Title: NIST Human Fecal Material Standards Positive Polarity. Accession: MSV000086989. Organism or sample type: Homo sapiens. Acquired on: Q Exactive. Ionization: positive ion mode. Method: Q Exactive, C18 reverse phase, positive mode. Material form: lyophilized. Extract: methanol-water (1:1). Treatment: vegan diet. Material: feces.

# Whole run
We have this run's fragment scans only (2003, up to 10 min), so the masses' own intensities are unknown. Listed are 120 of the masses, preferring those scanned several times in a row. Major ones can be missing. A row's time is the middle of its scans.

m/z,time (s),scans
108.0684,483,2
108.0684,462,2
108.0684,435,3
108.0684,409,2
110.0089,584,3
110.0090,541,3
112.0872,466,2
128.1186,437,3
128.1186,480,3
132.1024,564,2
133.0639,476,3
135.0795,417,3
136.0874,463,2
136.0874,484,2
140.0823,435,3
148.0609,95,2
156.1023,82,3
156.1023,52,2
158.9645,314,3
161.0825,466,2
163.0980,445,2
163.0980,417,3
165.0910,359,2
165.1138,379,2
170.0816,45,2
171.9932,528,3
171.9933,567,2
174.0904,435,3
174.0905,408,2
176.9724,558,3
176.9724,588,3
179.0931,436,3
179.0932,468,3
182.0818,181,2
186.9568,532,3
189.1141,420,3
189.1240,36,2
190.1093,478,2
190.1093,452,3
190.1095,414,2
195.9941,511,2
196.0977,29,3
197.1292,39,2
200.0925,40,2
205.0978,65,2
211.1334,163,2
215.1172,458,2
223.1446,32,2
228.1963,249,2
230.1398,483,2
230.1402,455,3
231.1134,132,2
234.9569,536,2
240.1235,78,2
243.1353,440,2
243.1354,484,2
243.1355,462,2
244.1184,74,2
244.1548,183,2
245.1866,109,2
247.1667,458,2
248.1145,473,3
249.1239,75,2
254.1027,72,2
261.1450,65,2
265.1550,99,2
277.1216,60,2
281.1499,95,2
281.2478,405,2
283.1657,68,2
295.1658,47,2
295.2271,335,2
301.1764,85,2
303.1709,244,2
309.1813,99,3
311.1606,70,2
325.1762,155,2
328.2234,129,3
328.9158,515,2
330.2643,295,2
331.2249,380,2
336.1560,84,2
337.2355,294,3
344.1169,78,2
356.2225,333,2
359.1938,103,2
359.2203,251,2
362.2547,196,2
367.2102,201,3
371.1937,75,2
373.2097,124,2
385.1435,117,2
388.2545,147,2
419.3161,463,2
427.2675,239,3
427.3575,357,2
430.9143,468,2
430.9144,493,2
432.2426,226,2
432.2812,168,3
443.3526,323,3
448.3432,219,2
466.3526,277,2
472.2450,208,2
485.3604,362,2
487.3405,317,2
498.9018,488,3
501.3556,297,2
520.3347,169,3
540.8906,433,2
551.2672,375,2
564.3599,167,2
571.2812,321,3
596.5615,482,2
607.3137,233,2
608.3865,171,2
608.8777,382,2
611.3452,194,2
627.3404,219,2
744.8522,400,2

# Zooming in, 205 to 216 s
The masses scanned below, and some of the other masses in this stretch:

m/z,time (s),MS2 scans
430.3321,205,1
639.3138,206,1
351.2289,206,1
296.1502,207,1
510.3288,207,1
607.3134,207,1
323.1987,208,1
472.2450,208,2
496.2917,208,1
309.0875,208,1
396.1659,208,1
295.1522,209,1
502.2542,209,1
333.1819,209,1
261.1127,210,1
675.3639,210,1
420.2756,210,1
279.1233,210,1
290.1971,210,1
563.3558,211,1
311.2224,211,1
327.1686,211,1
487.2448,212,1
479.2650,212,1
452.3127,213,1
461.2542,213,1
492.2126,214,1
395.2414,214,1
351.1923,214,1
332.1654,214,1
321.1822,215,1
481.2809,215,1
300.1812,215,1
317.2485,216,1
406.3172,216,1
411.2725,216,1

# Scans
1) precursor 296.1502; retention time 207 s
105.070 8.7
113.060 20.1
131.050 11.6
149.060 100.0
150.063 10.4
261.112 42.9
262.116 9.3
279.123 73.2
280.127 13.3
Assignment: Composition C15H22NO5+; not identified further. Estimated probability 1.00.
Peak assignments: m/z 105.070 C8H9+ | m/z 113.060 C6H9O2+ | m/z 131.050 C9H7O+ | m/z 149.060 C9H9O2+ | m/z 261.112 C15H17O4+ (loss of H2O + NH3) | m/z 279.123 C15H19O5+ (loss of NH3)

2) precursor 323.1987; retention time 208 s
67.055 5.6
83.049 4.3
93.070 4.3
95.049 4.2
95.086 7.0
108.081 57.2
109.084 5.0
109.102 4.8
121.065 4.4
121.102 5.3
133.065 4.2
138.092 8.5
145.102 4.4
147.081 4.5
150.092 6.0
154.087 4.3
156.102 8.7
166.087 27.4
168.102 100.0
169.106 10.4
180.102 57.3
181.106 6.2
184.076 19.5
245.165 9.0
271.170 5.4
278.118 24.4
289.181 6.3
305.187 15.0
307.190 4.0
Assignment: Tentative composition C17H27N2O4+. Estimated probability 0.64.
Peak assignments: m/z 67.055 C5H7+ | m/z 83.049 C5H7O+ | m/z 93.070 C7H9+ | m/z 95.049 C6H7O+ | m/z 95.086 C7H11+ | m/z 108.081 C7H10N+ | m/z 109.102 C8H13+ | m/z 121.065 C8H9O+ | m/z 121.102 C9H13+ | m/z 133.065 C9H9O+ | m/z 138.092 C8H12NO+ | m/z 145.102 C11H13+ | m/z 147.081 C10H11O+ | m/z 150.092 C9H12NO+ | m/z 154.087 C8H12NO2+ | m/z 156.102 C8H14NO2+ | m/z 166.087 C9H12NO2+ | m/z 168.102 C9H14NO2+ | m/z 180.102 C10H14NO2+ | m/z 245.165 C15H21N2O+ (loss of C2H6O3) | m/z 305.187 C17H25N2O3+ (loss of H2O)

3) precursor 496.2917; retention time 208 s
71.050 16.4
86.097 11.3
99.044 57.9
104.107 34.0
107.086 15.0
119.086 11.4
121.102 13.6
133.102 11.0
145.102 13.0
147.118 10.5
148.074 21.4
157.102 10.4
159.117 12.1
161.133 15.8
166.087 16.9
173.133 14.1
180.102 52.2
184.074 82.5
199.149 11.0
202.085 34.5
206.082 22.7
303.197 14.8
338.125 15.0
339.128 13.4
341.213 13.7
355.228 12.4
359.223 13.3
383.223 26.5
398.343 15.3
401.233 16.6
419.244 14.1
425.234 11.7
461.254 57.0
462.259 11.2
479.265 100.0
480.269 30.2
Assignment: Neutral losses: NH3 to 479.265, H2O + NH3 to 461.254. Candidate ion formulas, none certain: C26H42NO8+, score 0.88. Under C26H42NO8+: fragment formulas: 479.265 C26H39O8+, 461.254 C26H37O7+, 425.234 C26H33O5+, 419.244 C24H35O6+, 401.233 C24H33O5+, 383.223 C24H31O4+, 359.223 C22H31O4+, 355.228 C23H31O3+, 338.125 C16H20NO7+, 303.197 C19H27O3+, 206.082 C11H12NO3+, 199.149 C15H19+, 180.102 C10H14NO2+, 173.133 C13H17+, 166.087 C9H12NO2+, 161.133 C12H17+, 159.117 C12H15+, 157.102 C12H13+, 147.118 C11H15+, 145.102 C11H13+, 133.102 C10H13+, 121.102 C9H13+, 119.086 C9H11+, 107.086 C8H11+, 99.044 C5H7O2+, 71.050 C4H7O+.

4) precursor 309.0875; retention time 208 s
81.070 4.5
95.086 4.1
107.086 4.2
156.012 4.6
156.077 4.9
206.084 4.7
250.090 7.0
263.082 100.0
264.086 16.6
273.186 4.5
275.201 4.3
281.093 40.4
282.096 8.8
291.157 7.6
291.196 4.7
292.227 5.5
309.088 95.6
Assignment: Likely Flazin, O=C(O)c1cc2c([nH]c3ccccc32)c(-c2ccc(CO)o2)n1 (C17H12N2O4, [M+H]+). Estimated probability 0.77. Class: Harmala alkaloids.
Candidates for C17H12N2O4 [M+H]+, with the chance of each: Flazin, O=C(O)c1cc2c([nH]c3ccccc32)c(-c2ccc(CO)o2)n1, p=0.77 | other, p=0.23
Peak assignments: m/z 263.082 C16H11N2O2+ (loss of CH2O2) | m/z 281.093 C16H13N2O3+ (loss of CO) | m/z 309.088 C17H13N2O4+ precursor

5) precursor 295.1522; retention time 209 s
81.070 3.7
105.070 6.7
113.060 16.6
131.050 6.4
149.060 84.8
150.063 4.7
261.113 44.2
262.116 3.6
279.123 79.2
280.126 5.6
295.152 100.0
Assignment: Composition C14H24NaO5+; not identified further. Another ion of the same compound would help confirm this.

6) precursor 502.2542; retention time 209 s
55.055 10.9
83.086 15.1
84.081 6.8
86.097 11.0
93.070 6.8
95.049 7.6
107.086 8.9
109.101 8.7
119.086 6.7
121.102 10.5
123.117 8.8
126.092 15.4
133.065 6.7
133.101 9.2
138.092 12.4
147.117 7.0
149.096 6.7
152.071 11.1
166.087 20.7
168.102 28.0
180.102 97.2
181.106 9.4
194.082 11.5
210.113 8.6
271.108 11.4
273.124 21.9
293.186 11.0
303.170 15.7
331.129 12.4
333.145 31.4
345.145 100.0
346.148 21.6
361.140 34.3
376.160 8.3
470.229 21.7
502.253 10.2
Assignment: Neutral losses: CH4O to 470.229. Small ions: 152.071 C8H10NO2+, 149.096 C10H13O+, 147.117 C11H15+, 138.092 C8H12NO+, 133.101 C10H13+, 126.092 C7H12NO+, 123.117 C9H15+, 121.102 C9H13+, 119.086 C9H11+, 109.101 C8H13+, 107.086 C8H11+, 95.049 C6H7O+, 93.070 C7H9+, 86.097 C5H12N+, 84.081 C5H10N+, 83.086 C6H11+, 55.055 C4H7+.

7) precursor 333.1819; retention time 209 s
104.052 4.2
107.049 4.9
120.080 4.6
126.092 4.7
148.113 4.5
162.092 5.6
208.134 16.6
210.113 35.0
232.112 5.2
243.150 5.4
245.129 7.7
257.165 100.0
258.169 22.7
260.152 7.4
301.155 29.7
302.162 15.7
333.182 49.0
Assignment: Likely formula C18H24N2O4 ([M+H]+, ion C18H25N2O4+). A better scan would help confirm this. Estimated probability 0.90.
Peak assignments: m/z 107.049 C7H7O+ | m/z 120.080 C8H10N+ | m/z 126.092 C7H12NO+ | m/z 148.113 C10H14N+ | m/z 162.092 C10H12NO+ | m/z 208.134 C12H18NO2+ | m/z 210.113 C11H16NO3+ | m/z 232.112 C17H14N+ | m/z 243.150 C15H19N2O+ (loss of C3H6O3) | m/z 245.129 C14H17N2O2+ (loss of C4H8O2) | m/z 257.165 C16H21N2O+ (loss of C2H4O3) | m/z 301.155 C17H21N2O3+ (loss of CH4O) | m/z 302.162 C17H22N2O3+• | m/z 333.182 C18H25N2O4+ precursor

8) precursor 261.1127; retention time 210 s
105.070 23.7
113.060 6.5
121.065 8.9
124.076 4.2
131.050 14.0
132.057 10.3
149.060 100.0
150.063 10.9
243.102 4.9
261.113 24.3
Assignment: Composition C15H17O4+; not identified further. Estimated probability 1.00. Class: Prenol lipids.
Peak assignments: m/z 105.070 C8H9+ | m/z 113.060 C6H9O2+ | m/z 121.065 C8H9O+ | m/z 131.050 C9H7O+ | m/z 132.057 C9H8O+• | m/z 149.060 C9H9O2+ | m/z 243.102 C15H15O3+ (loss of H2O) | m/z 261.113 C15H17O4+ precursor

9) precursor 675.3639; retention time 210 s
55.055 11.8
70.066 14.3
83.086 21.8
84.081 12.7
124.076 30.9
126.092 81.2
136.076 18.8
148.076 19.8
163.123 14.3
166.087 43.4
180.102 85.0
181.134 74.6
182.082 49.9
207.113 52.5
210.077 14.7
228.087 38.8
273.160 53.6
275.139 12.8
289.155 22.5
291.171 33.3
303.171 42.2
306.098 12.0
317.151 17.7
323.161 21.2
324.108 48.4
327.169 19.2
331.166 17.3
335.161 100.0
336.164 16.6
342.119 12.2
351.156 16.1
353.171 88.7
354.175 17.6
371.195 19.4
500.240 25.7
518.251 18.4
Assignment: Small ions: 163.123 C10H15N2+, 136.076 C8H10NO+, 126.092 C7H12NO+, 124.076 C7H10NO+, 84.081 C5H10N+, 83.086 C6H11+, 70.066 C4H8N+, 55.055 C4H7+.

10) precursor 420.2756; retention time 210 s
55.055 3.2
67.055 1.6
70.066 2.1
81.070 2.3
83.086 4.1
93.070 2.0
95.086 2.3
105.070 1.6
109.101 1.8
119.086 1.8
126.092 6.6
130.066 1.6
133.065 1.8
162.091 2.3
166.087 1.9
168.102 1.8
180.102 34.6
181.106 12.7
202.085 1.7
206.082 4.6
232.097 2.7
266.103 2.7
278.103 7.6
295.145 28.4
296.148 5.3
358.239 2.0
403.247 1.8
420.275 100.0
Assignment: Tentative composition C24H38NO5+. The call may need more than this one scan. Estimated probability 0.61.
Peak assignments: m/z 55.055 C4H7+ | m/z 67.055 C5H7+ | m/z 70.066 C4H8N+ | m/z 81.070 C6H9+ | m/z 83.086 C6H11+ | m/z 93.070 C7H9+ | m/z 95.086 C7H11+ | m/z 105.070 C8H9+ | m/z 109.101 C8H13+ | m/z 119.086 C9H11+ | m/z 126.092 C7H12NO+ | m/z 130.066 C9H8N+ | m/z 133.065 C9H9O+ | m/z 162.091 C10H12NO+ | m/z 166.087 C9H12NO2+ | m/z 168.102 C9H14NO2+ | m/z 180.102 C10H14NO2+ | m/z 206.082 C11H12NO3+ | m/z 232.097 C13H14NO3+ | m/z 266.103 C13H16NO5+ | m/z 278.103 C14H16NO5+ | m/z 358.239 C22H32NO3+ (loss of C2H6O2) | m/z 420.275 C24H38NO5+ precursor

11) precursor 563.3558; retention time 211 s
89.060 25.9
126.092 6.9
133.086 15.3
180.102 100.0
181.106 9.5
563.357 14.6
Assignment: Small ions: 133.086 C6H13O3+, 126.092 C7H12NO+, 89.060 C4H9O2+. Candidate ion formulas, none certain: C27H51N2O10+, score 0.08.

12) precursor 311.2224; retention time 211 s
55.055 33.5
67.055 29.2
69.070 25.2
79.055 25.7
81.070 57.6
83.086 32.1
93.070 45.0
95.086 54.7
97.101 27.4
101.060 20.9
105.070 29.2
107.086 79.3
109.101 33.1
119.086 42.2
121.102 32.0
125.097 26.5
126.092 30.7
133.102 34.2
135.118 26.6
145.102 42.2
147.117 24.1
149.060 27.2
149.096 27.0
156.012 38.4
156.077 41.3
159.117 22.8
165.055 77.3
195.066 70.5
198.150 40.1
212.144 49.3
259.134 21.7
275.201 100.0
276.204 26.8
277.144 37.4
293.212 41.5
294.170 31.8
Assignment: Composition C18H31O4+; not identified further. Estimated probability 1.00.
Peak assignments: m/z 55.055 C4H7+ | m/z 67.055 C5H7+ | m/z 69.070 C5H9+ | m/z 79.055 C6H7+ | m/z 81.070 C6H9+ | m/z 83.086 C6H11+ | m/z 93.070 C7H9+ | m/z 95.086 C7H11+ | m/z 97.101 C7H13+ | m/z 101.060 C5H9O2+ | m/z 105.070 C8H9+ | m/z 107.086 C8H11+ | m/z 109.101 C8H13+ | m/z 119.086 C9H11+ | m/z 121.102 C9H13+ | m/z 125.097 C8H13O+ | m/z 133.102 C10H13+ | m/z 135.118 C10H15+ | m/z 145.102 C11H13+ | m/z 147.117 C11H15+ | m/z 149.060 C9H9O2+ | m/z 149.096 C10H13O+ | m/z 159.117 C12H15+ | m/z 165.055 C9H9O3+ | m/z 275.201 C18H27O2+ (loss of 2 H2O) | m/z 293.212 C18H29O3+ (loss of H2O)

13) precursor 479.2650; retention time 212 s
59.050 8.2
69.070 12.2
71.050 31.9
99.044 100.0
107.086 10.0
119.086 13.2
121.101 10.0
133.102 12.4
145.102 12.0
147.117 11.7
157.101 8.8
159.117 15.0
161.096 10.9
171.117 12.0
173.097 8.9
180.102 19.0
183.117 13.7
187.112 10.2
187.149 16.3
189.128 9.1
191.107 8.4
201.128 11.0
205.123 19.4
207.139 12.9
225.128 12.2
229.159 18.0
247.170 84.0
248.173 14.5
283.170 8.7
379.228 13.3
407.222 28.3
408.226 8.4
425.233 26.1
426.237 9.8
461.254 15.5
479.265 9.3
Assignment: Composition C26H39O8+; not identified further. Estimated probability 0.99.
Peak assignments: m/z 59.050 C3H7O+ | m/z 69.070 C5H9+ | m/z 71.050 C4H7O+ | m/z 99.044 C5H7O2+ | m/z 107.086 C8H11+ | m/z 119.086 C9H11+ | m/z 121.101 C9H13+ | m/z 133.102 C10H13+ | m/z 145.102 C11H13+ | m/z 147.117 C11H15+ | m/z 157.101 C12H13+ | m/z 159.117 C12H15+ | m/z 161.096 C11H13O+ | m/z 171.117 C13H15+ | m/z 173.097 C12H13O+ | m/z 183.117 C14H15+ | m/z 187.112 C13H15O+ | m/z 187.149 C14H19+ | m/z 189.128 C13H17O+ | m/z 191.107 C12H15O2+ | m/z 201.128 C14H17O+ | m/z 205.123 C13H17O2+ | m/z 207.139 C13H19O2+ | m/z 225.128 C16H17O+ | m/z 229.159 C16H21O+ | m/z 247.170 C16H23O2+ | m/z 283.170 C19H23O2+ | m/z 379.228 C25H31O3+ | m/z 407.222 C26H31O4+ | m/z 425.233 C26H33O5+ (loss of 3 H2O) | m/z 461.254 C26H37O7+ (loss of H2O) | m/z 479.265 C26H39O8+ precursor

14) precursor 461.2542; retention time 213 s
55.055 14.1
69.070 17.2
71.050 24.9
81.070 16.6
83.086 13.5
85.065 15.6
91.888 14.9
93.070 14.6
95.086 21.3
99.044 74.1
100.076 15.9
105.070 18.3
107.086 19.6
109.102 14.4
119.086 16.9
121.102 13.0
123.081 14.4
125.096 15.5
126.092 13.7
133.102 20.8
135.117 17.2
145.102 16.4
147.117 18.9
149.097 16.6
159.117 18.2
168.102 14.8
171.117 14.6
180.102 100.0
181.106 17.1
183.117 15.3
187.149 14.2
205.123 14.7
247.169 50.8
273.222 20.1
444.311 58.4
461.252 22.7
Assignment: Tentative composition C26H37O7+. Another ion of the same compound would help confirm this. Estimated probability 0.75.
Peak assignments: m/z 55.055 C4H7+ | m/z 69.070 C5H9+ | m/z 71.050 C4H7O+ | m/z 81.070 C6H9+ | m/z 83.086 C6H11+ | m/z 85.065 C5H9O+ | m/z 93.070 C7H9+ | m/z 95.086 C7H11+ | m/z 99.044 C5H7O2+ | m/z 105.070 C8H9+ | m/z 107.086 C8H11+ | m/z 109.102 C8H13+ | m/z 119.086 C9H11+ | m/z 121.102 C9H13+ | m/z 123.081 C8H11O+ | m/z 125.096 C8H13O+ | m/z 133.102 C10H13+ | m/z 135.117 C10H15+ | m/z 145.102 C11H13+ | m/z 147.117 C11H15+ | m/z 149.097 C10H13O+ | m/z 159.117 C12H15+ | m/z 171.117 C13H15+ | m/z 183.117 C14H15+ | m/z 187.149 C14H19+ | m/z 205.123 C13H17O2+ | m/z 247.169 C16H23O2+ | m/z 273.222 C19H29O+ | m/z 461.252 C26H37O7+ precursor

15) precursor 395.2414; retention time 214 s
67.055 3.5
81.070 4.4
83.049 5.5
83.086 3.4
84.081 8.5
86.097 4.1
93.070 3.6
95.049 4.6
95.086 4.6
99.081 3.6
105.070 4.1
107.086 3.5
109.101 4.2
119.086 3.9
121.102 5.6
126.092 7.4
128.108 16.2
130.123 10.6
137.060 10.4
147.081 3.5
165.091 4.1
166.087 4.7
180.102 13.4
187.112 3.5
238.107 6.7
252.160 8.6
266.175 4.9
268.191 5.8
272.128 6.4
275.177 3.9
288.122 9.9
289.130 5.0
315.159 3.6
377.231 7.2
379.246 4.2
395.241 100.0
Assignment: Neutral losses: H2O to 377.231. Small ions: 137.060 C8H9O2+, 130.123 C7H16NO+, 128.108 C7H14NO+, 126.092 C7H12NO+, 121.102 C9H13+, 119.086 C9H11+, 109.101 C8H13+, 107.086 C8H11+, 105.070 C8H9+, 99.081 C6H11O+, 95.086 C7H11+, 95.049 C6H7O+, 93.070 C7H9+, 86.097 C5H12N+, 84.081 C5H10N+, 83.086 C6H11+, 83.049 C5H7O+, 81.070 C6H9+, 67.055 C5H7+.

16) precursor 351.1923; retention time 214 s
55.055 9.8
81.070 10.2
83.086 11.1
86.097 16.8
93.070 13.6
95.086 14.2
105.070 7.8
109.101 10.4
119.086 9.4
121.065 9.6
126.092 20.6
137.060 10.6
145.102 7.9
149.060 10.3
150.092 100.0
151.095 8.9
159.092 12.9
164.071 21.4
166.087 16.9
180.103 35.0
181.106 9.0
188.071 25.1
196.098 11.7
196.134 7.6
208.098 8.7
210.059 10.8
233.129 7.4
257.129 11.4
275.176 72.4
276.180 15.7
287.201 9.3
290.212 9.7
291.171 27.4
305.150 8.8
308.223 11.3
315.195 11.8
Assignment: Tentative composition C18H27N2O5+. A better scan would help confirm this. Estimated probability 0.74.
Peak assignments: m/z 55.055 C4H7+ | m/z 81.070 C6H9+ | m/z 83.086 C6H11+ | m/z 86.097 C5H12N+ | m/z 93.070 C7H9+ | m/z 95.086 C7H11+ | m/z 105.070 C8H9+ | m/z 109.101 C8H13+ | m/z 119.086 C9H11+ | m/z 121.065 C8H9O+ | m/z 126.092 C7H12NO+ | m/z 137.060 C8H9O2+ | m/z 145.102 C11H13+ | m/z 149.060 C9H9O2+ | m/z 150.092 C9H12NO+ | m/z 159.092 C10H11N2+ | m/z 164.071 C9H10NO2+ | m/z 166.087 C9H12NO2+ | m/z 180.103 C10H14NO2+ | m/z 188.071 C11H10NO2+ | m/z 196.098 C10H14NO3+ | m/z 196.134 C11H18NO2+ | m/z 208.098 C11H14NO3+ | m/z 233.129 C13H17N2O2+ | m/z 257.129 C15H17N2O2+ | m/z 275.176 C16H23N2O2+ (loss of C2H4O3) | m/z 291.171 C16H23N2O3+ (loss of C2H4O2) | m/z 305.150 C16H21N2O4+ (loss of C2H6O)

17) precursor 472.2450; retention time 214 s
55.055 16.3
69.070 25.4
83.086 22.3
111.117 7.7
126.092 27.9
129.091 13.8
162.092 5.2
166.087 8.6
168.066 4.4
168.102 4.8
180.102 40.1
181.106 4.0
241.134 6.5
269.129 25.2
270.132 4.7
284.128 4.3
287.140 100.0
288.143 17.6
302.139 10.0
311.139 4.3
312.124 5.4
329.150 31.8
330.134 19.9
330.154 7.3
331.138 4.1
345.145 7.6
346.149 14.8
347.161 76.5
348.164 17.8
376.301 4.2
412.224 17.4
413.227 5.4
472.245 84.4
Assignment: Likely formula C25H33N3O6 ([M+H]+, ion C25H34N3O6+). Estimated probability 0.92. Class: Tetrapyrroles and derivatives.
Peak assignments: m/z 55.055 C4H7+ | m/z 69.070 C5H9+ | m/z 83.086 C6H11+ | m/z 111.117 C8H15+ | m/z 126.092 C7H12NO+ | m/z 129.091 C7H13O2+ | m/z 162.092 C10H12NO+ | m/z 166.087 C9H12NO2+ | m/z 168.066 C8H10NO3+ | m/z 168.102 C9H14NO2+ | m/z 180.102 C10H14NO2+ | m/z 241.134 C15H17N2O+ | m/z 269.129 C16H17N2O2+ | m/z 284.128 C17H18NO3+ | m/z 287.140 C16H19N2O3+ | m/z 302.139 C17H20NO4+ | m/z 311.139 C18H19N2O3+ | m/z 312.124 C18H18NO4+ | m/z 329.150 C18H21N2O4+ | m/z 330.134 C18H20NO5+ | m/z 345.145 C18H21N2O5+ | m/z 347.161 C18H23N2O5+ | m/z 412.224 C23H30N3O4+ (loss of C2H4O2) | m/z 472.245 C25H34N3O6+ precursor

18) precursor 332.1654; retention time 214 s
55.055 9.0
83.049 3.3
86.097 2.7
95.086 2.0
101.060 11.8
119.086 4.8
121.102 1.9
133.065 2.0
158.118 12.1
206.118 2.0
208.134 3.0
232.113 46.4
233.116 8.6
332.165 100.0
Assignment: Likely formula C22H22NO2 ([M]+, ion C22H22NO2+). A better scan would help confirm this. Estimated probability 0.79.
Candidates for C22H22NO2 [M]+, with the chance of each: 5-(3,5-diphenylpyridin-1-ium-1-yl)pentanoic acid, O=C(O)CCCC[n+]1cc(-c2ccccc2)cc(-c2ccccc2)c1, p=0.39 | O=C(O)CCCC[n+]1ccc(C=Cc2cccc3ccccc23)cc1 (in silico), p=0.05 | other, p=0.56
Peak assignments: m/z 55.055 C4H7+ | m/z 83.049 C5H7O+ | m/z 86.097 C5H12N+ | m/z 95.086 C7H11+ | m/z 101.060 C5H9O2+ | m/z 119.086 C9H11+ | m/z 121.102 C9H13+ | m/z 133.065 C9H9O+ | m/z 206.118 C12H16NO2+ | m/z 232.113 C17H14N+ | m/z 332.165 C22H22NO2+ precursor

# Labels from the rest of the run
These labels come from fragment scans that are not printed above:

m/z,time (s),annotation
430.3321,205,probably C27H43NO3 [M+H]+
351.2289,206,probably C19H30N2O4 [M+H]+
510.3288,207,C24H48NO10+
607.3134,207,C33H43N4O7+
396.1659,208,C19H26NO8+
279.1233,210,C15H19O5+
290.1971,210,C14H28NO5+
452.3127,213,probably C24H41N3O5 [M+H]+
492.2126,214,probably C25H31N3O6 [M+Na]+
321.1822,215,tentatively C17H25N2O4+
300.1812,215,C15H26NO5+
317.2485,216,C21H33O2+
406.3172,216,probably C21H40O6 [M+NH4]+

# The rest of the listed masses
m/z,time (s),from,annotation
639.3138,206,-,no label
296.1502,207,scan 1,C15H22NO5+
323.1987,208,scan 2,tentatively C17H27N2O4+
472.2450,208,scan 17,probably C25H33N3O6 [M+H]+
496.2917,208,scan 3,no label
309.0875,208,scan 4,"likely Flazin, C17H12N2O4 [M+H]+"
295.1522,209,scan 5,probably C14H24NaO5+
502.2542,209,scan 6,no label
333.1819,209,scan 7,probably C18H24N2O4 [M+H]+
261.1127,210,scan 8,C15H17O4+
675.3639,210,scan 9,no label
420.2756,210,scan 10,tentatively C24H38NO5+
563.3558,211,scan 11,no label
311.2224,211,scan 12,C18H31O4+
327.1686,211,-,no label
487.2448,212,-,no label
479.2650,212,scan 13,C26H39O8+
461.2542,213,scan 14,tentatively C26H37O7+
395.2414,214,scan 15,no label
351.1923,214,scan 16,tentatively C18H27N2O5+
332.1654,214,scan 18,probably C22H22NO2 [M]+
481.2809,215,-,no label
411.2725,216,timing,probably [M+Na]+ of the molecule that gives 406.3172 (C21H40O6)

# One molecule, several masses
- At 216 s, 2 masses probably come from one molecule, C21H40O6: 406.3172 [M+NH4]+ and 411.2725 [M+Na]+.